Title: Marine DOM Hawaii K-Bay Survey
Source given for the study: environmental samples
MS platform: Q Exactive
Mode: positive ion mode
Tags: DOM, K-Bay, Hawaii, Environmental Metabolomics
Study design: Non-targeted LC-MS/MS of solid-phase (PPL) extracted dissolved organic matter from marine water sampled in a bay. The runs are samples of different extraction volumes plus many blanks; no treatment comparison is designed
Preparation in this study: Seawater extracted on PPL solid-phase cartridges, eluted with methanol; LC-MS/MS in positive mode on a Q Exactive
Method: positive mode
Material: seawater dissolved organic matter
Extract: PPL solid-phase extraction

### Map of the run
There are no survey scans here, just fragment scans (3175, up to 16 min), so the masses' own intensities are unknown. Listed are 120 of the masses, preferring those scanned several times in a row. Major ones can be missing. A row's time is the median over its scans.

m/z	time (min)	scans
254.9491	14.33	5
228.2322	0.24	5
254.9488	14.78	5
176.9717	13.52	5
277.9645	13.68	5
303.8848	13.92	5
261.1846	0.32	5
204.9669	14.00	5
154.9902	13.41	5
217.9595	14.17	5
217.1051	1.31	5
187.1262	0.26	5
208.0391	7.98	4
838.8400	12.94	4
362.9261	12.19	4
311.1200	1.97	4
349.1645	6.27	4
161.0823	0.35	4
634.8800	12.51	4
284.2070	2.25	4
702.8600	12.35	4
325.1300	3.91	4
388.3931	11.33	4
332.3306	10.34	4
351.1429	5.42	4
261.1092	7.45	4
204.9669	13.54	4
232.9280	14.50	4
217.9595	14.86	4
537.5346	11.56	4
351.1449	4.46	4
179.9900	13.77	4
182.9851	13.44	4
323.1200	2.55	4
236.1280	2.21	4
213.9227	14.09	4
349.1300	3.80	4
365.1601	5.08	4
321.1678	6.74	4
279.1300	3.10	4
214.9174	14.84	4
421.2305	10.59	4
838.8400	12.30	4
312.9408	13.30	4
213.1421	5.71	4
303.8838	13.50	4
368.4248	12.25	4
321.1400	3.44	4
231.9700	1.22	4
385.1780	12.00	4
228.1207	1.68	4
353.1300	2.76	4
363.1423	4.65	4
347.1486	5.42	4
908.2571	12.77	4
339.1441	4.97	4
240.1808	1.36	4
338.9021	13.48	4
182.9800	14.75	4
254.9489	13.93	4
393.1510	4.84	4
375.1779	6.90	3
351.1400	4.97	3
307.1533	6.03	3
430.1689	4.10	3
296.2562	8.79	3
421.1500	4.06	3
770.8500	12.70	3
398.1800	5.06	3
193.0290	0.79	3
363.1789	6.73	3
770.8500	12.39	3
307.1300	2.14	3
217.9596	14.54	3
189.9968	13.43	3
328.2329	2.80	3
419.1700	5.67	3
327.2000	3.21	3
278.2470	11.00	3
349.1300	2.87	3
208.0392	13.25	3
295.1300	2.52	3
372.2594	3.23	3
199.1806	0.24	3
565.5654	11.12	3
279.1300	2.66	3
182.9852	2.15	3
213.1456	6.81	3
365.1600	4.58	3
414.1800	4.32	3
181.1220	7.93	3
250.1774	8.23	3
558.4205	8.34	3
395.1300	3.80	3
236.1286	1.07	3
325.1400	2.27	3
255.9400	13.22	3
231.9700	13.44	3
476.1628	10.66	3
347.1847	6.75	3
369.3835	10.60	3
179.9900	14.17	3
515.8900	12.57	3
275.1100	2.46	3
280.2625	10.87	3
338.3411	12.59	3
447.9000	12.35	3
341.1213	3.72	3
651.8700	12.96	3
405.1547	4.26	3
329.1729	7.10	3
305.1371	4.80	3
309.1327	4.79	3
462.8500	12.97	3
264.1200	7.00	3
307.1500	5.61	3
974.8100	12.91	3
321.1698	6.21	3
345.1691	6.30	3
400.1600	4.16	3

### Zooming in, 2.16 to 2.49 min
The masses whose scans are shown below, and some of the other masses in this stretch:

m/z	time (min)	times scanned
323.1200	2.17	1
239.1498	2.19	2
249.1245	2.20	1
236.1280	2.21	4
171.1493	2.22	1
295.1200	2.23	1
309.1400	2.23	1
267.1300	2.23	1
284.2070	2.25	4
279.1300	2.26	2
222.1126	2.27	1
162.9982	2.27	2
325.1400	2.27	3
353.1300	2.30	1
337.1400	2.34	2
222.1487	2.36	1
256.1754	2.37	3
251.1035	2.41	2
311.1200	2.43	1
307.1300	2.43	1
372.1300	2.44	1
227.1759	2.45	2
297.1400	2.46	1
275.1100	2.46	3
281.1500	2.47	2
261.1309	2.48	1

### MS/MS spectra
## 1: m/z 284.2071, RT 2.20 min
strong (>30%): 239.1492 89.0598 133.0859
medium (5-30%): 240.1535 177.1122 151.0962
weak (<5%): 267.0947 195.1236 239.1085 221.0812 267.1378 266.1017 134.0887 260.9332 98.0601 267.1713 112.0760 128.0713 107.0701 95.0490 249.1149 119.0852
Tentatively 3,6,9,12,15-Pentaoxaheptadecan-1-ol, CCOCCOCCOCCOCCOCCO (C12H26O6, [M+NH4]+). Confidence 0.53. Likely class: Organooxygen compounds.
Ranked candidates for C12H26O6 [M+NH4]+:
- 3,6,9,12,15-Pentaoxaheptadecan-1-ol, CCOCCOCCOCCOCCOCCO (53%)
- other (47%)

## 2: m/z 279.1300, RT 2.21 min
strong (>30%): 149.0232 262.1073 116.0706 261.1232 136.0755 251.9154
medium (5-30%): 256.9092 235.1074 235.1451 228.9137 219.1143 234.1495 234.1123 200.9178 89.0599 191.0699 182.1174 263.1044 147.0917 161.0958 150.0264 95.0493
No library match. No formula scored well. By mass alone: 116.0706 C5H10NO2+, 89.0599 C4H9O2+. Possible markers: 89.0599 (polyethylene glycol unit).

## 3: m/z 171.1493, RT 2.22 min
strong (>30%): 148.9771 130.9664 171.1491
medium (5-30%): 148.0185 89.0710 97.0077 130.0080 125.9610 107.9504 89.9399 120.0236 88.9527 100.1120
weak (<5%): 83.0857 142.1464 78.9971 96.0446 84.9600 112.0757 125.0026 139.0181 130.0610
Tentative composition C9H19N2O+. Much of the strong signal is not assigned to this ion.

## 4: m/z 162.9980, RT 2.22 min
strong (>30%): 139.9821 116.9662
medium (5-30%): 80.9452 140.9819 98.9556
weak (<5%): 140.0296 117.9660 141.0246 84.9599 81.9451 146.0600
Likely inorganic or metal-containing ion. Confidence 0.80.

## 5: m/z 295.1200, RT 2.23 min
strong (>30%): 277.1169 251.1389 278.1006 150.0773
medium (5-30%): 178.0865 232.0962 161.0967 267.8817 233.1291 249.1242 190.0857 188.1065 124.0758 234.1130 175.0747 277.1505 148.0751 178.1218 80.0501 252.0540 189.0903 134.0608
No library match. No formula scored well. By mass alone: 80.0501 C5H6N+.

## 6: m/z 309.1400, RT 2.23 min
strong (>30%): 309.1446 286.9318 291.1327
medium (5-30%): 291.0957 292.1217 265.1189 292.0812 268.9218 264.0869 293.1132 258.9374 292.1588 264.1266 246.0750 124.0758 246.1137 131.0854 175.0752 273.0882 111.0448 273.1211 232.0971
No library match. No formula scored well. By mass alone: 131.0854 C10H11+.

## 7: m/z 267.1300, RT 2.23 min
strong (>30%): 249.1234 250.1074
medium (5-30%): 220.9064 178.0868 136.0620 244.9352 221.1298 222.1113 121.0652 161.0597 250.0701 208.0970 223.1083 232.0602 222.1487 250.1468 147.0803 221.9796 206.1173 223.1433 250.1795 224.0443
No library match. No formula scored well.

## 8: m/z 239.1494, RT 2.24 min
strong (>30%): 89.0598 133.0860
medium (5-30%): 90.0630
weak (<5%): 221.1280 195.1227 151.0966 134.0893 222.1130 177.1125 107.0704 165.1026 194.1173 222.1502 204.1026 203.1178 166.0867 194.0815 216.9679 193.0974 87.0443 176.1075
Composition C10H23O6+; not identified further. Confidence 1.00. Likely class: Organooxygen compounds. Possibly formed in the source.

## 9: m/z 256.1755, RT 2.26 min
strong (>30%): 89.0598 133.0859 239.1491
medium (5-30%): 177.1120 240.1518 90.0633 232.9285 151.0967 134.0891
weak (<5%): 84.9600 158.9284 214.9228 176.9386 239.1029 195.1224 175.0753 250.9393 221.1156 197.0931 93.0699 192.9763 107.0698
Likely pentaethylene glycol, OCCOCCOCCOCCOCCO (C10H22O6, [M+NH4]+). Confidence 0.89. Likely class: Organooxygen compounds.
Ranked candidates for C10H22O6 [M+NH4]+:
- pentaethylene glycol, OCCOCCOCCOCCOCCO (89%)
- other (11%)

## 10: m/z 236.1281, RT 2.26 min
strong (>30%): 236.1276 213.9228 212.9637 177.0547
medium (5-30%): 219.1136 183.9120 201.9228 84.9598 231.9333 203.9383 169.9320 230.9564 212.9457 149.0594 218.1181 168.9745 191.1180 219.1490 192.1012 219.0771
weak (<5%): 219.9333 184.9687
Tentative composition C13H18NO3+. This spectrum alone may not be enough to confirm it. Much of the strong signal is not assigned to this ion.

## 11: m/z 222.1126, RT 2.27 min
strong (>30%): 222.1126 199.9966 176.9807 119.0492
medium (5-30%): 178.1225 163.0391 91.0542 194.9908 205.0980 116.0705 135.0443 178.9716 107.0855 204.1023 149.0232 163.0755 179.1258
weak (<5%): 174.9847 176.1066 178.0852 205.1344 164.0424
Composition C12H16NO3+; not identified further. This scan alone may not settle the call.

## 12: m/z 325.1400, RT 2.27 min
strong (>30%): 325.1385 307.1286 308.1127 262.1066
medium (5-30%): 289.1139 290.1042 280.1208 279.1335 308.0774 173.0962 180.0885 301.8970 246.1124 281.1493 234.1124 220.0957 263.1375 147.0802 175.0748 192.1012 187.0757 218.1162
Composition C15H21N2O6+; not identified further. Confidence 0.99.

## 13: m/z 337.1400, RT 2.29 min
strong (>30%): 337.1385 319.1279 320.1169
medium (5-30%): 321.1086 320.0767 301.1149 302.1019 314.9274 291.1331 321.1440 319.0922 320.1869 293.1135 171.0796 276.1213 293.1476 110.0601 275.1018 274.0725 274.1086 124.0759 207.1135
Tentative composition C16H21N2O6+. This scan alone may not settle the call. Confidence 0.55.

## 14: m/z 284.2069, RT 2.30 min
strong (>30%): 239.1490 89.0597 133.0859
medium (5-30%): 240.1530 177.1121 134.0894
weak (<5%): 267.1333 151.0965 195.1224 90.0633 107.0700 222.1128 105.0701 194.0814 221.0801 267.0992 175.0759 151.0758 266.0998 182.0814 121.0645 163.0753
Tentatively 3,6,9,12,15-Pentaoxaheptadecan-1-ol, CCOCCOCCOCCOCCOCCO (C12H26O6, [M+NH4]+). Confidence 0.54. Likely class: Organooxygen compounds.
Ranked candidates for C12H26O6 [M+NH4]+:
- 3,6,9,12,15-Pentaoxaheptadecan-1-ol, CCOCCOCCOCCOCCOCCO (54%)
- other (46%)

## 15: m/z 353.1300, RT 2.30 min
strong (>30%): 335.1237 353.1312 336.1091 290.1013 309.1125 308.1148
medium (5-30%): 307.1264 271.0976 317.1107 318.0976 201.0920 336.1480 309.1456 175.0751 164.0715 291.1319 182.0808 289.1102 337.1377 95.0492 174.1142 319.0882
Tentative composition C17H19F2N2O4+.

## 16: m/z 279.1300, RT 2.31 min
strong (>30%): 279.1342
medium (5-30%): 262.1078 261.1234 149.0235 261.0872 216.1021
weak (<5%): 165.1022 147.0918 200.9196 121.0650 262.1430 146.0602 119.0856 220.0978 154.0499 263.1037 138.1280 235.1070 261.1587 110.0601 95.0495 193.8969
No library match. No formula scored well. By mass alone: 138.1280 C9H16N+, 119.0856 C9H11+, 95.0495 C6H7O+.

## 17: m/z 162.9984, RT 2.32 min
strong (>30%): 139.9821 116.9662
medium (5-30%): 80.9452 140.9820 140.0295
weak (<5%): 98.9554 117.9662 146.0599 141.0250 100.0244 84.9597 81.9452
Likely inorganic or metal-containing ion. Confidence 0.80.

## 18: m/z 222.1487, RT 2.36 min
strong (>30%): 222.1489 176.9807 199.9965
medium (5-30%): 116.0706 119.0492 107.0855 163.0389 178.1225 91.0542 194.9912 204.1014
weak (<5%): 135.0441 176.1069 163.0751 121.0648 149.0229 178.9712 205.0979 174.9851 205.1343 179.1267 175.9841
Composition C13H20NO2+; not identified further. This scan alone may not settle the call.

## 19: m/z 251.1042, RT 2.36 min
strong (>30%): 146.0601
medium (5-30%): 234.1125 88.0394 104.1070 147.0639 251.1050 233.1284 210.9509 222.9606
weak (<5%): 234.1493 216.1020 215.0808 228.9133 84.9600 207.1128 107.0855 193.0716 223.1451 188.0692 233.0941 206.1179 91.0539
Tentative composition C12H15N2O4+. Confidence 0.79.

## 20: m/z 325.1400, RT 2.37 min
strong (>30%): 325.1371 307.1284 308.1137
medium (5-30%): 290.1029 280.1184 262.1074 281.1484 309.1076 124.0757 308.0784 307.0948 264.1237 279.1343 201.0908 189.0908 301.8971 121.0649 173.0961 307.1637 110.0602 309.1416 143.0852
Ion C15H21N2O6+, likely [M+H]+ of C15H20N2O6; structure open. Confidence 0.78.

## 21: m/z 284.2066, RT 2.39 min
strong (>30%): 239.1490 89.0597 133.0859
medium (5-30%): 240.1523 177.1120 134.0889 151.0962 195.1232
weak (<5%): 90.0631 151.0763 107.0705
Tentatively 3,6,9,12,15-Pentaoxaheptadecan-1-ol, CCOCCOCCOCCOCCOCCO (C12H26O6, [M+NH4]+). Confidence 0.55. Likely class: Organooxygen compounds.
Ranked candidates for C12H26O6 [M+NH4]+:
- 3,6,9,12,15-Pentaoxaheptadecan-1-ol, CCOCCOCCOCCOCCOCCO (55%)
- other (45%)

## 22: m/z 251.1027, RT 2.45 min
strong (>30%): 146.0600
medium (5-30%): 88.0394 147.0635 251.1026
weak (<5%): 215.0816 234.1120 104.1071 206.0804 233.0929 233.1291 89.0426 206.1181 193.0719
Ion C12H15N2O4+, likely [M+H]+ of C12H14N2O4; structure open. Confidence 0.79.
Ranked candidates for C12H14N2O4 [M+H]+:
- COC(=O)C(N)CC1(O)C(=O)Nc2ccccc21 (in silico) (10%)
- other (90%)

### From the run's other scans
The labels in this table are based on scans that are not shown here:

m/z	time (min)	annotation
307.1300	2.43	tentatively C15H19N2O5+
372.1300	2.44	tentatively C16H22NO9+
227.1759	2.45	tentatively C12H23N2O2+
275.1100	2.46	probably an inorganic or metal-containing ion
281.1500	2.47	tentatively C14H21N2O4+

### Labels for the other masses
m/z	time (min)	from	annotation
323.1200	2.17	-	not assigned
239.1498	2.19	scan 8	C10H23O6+
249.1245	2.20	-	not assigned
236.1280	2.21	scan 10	tentatively C13H18NO3+ (the spectrum may be mixed)
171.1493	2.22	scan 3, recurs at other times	tentatively C9H19N2O+ (the spectrum may be mixed) (perhaps background, or a peak's tail)
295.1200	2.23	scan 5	not assigned
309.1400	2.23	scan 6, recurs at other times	not assigned (perhaps background, or a peak's tail)
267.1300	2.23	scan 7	not assigned
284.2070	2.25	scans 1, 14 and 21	tentatively 3,6,9,12,15-Pentaoxaheptadecan-1-ol, C12H26O6 [M+NH4]+, usually a lab contaminant
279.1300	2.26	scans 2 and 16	not assigned
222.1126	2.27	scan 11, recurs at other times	probably C12H16NO3+ (perhaps background, or a peak's tail)
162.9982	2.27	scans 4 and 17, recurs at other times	probably an inorganic or metal-containing ion (perhaps background, or a peak's tail)
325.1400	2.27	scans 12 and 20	probably C15H20N2O6 [M+H]+
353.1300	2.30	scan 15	tentatively C17H19F2N2O4+
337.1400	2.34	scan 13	tentatively C16H21N2O6+
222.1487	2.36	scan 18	probably C13H20NO2+
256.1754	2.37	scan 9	likely pentaethylene glycol, C10H22O6 [M+NH4]+, usually a lab contaminant
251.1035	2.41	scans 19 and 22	probably C12H14N2O4 [M+H]+
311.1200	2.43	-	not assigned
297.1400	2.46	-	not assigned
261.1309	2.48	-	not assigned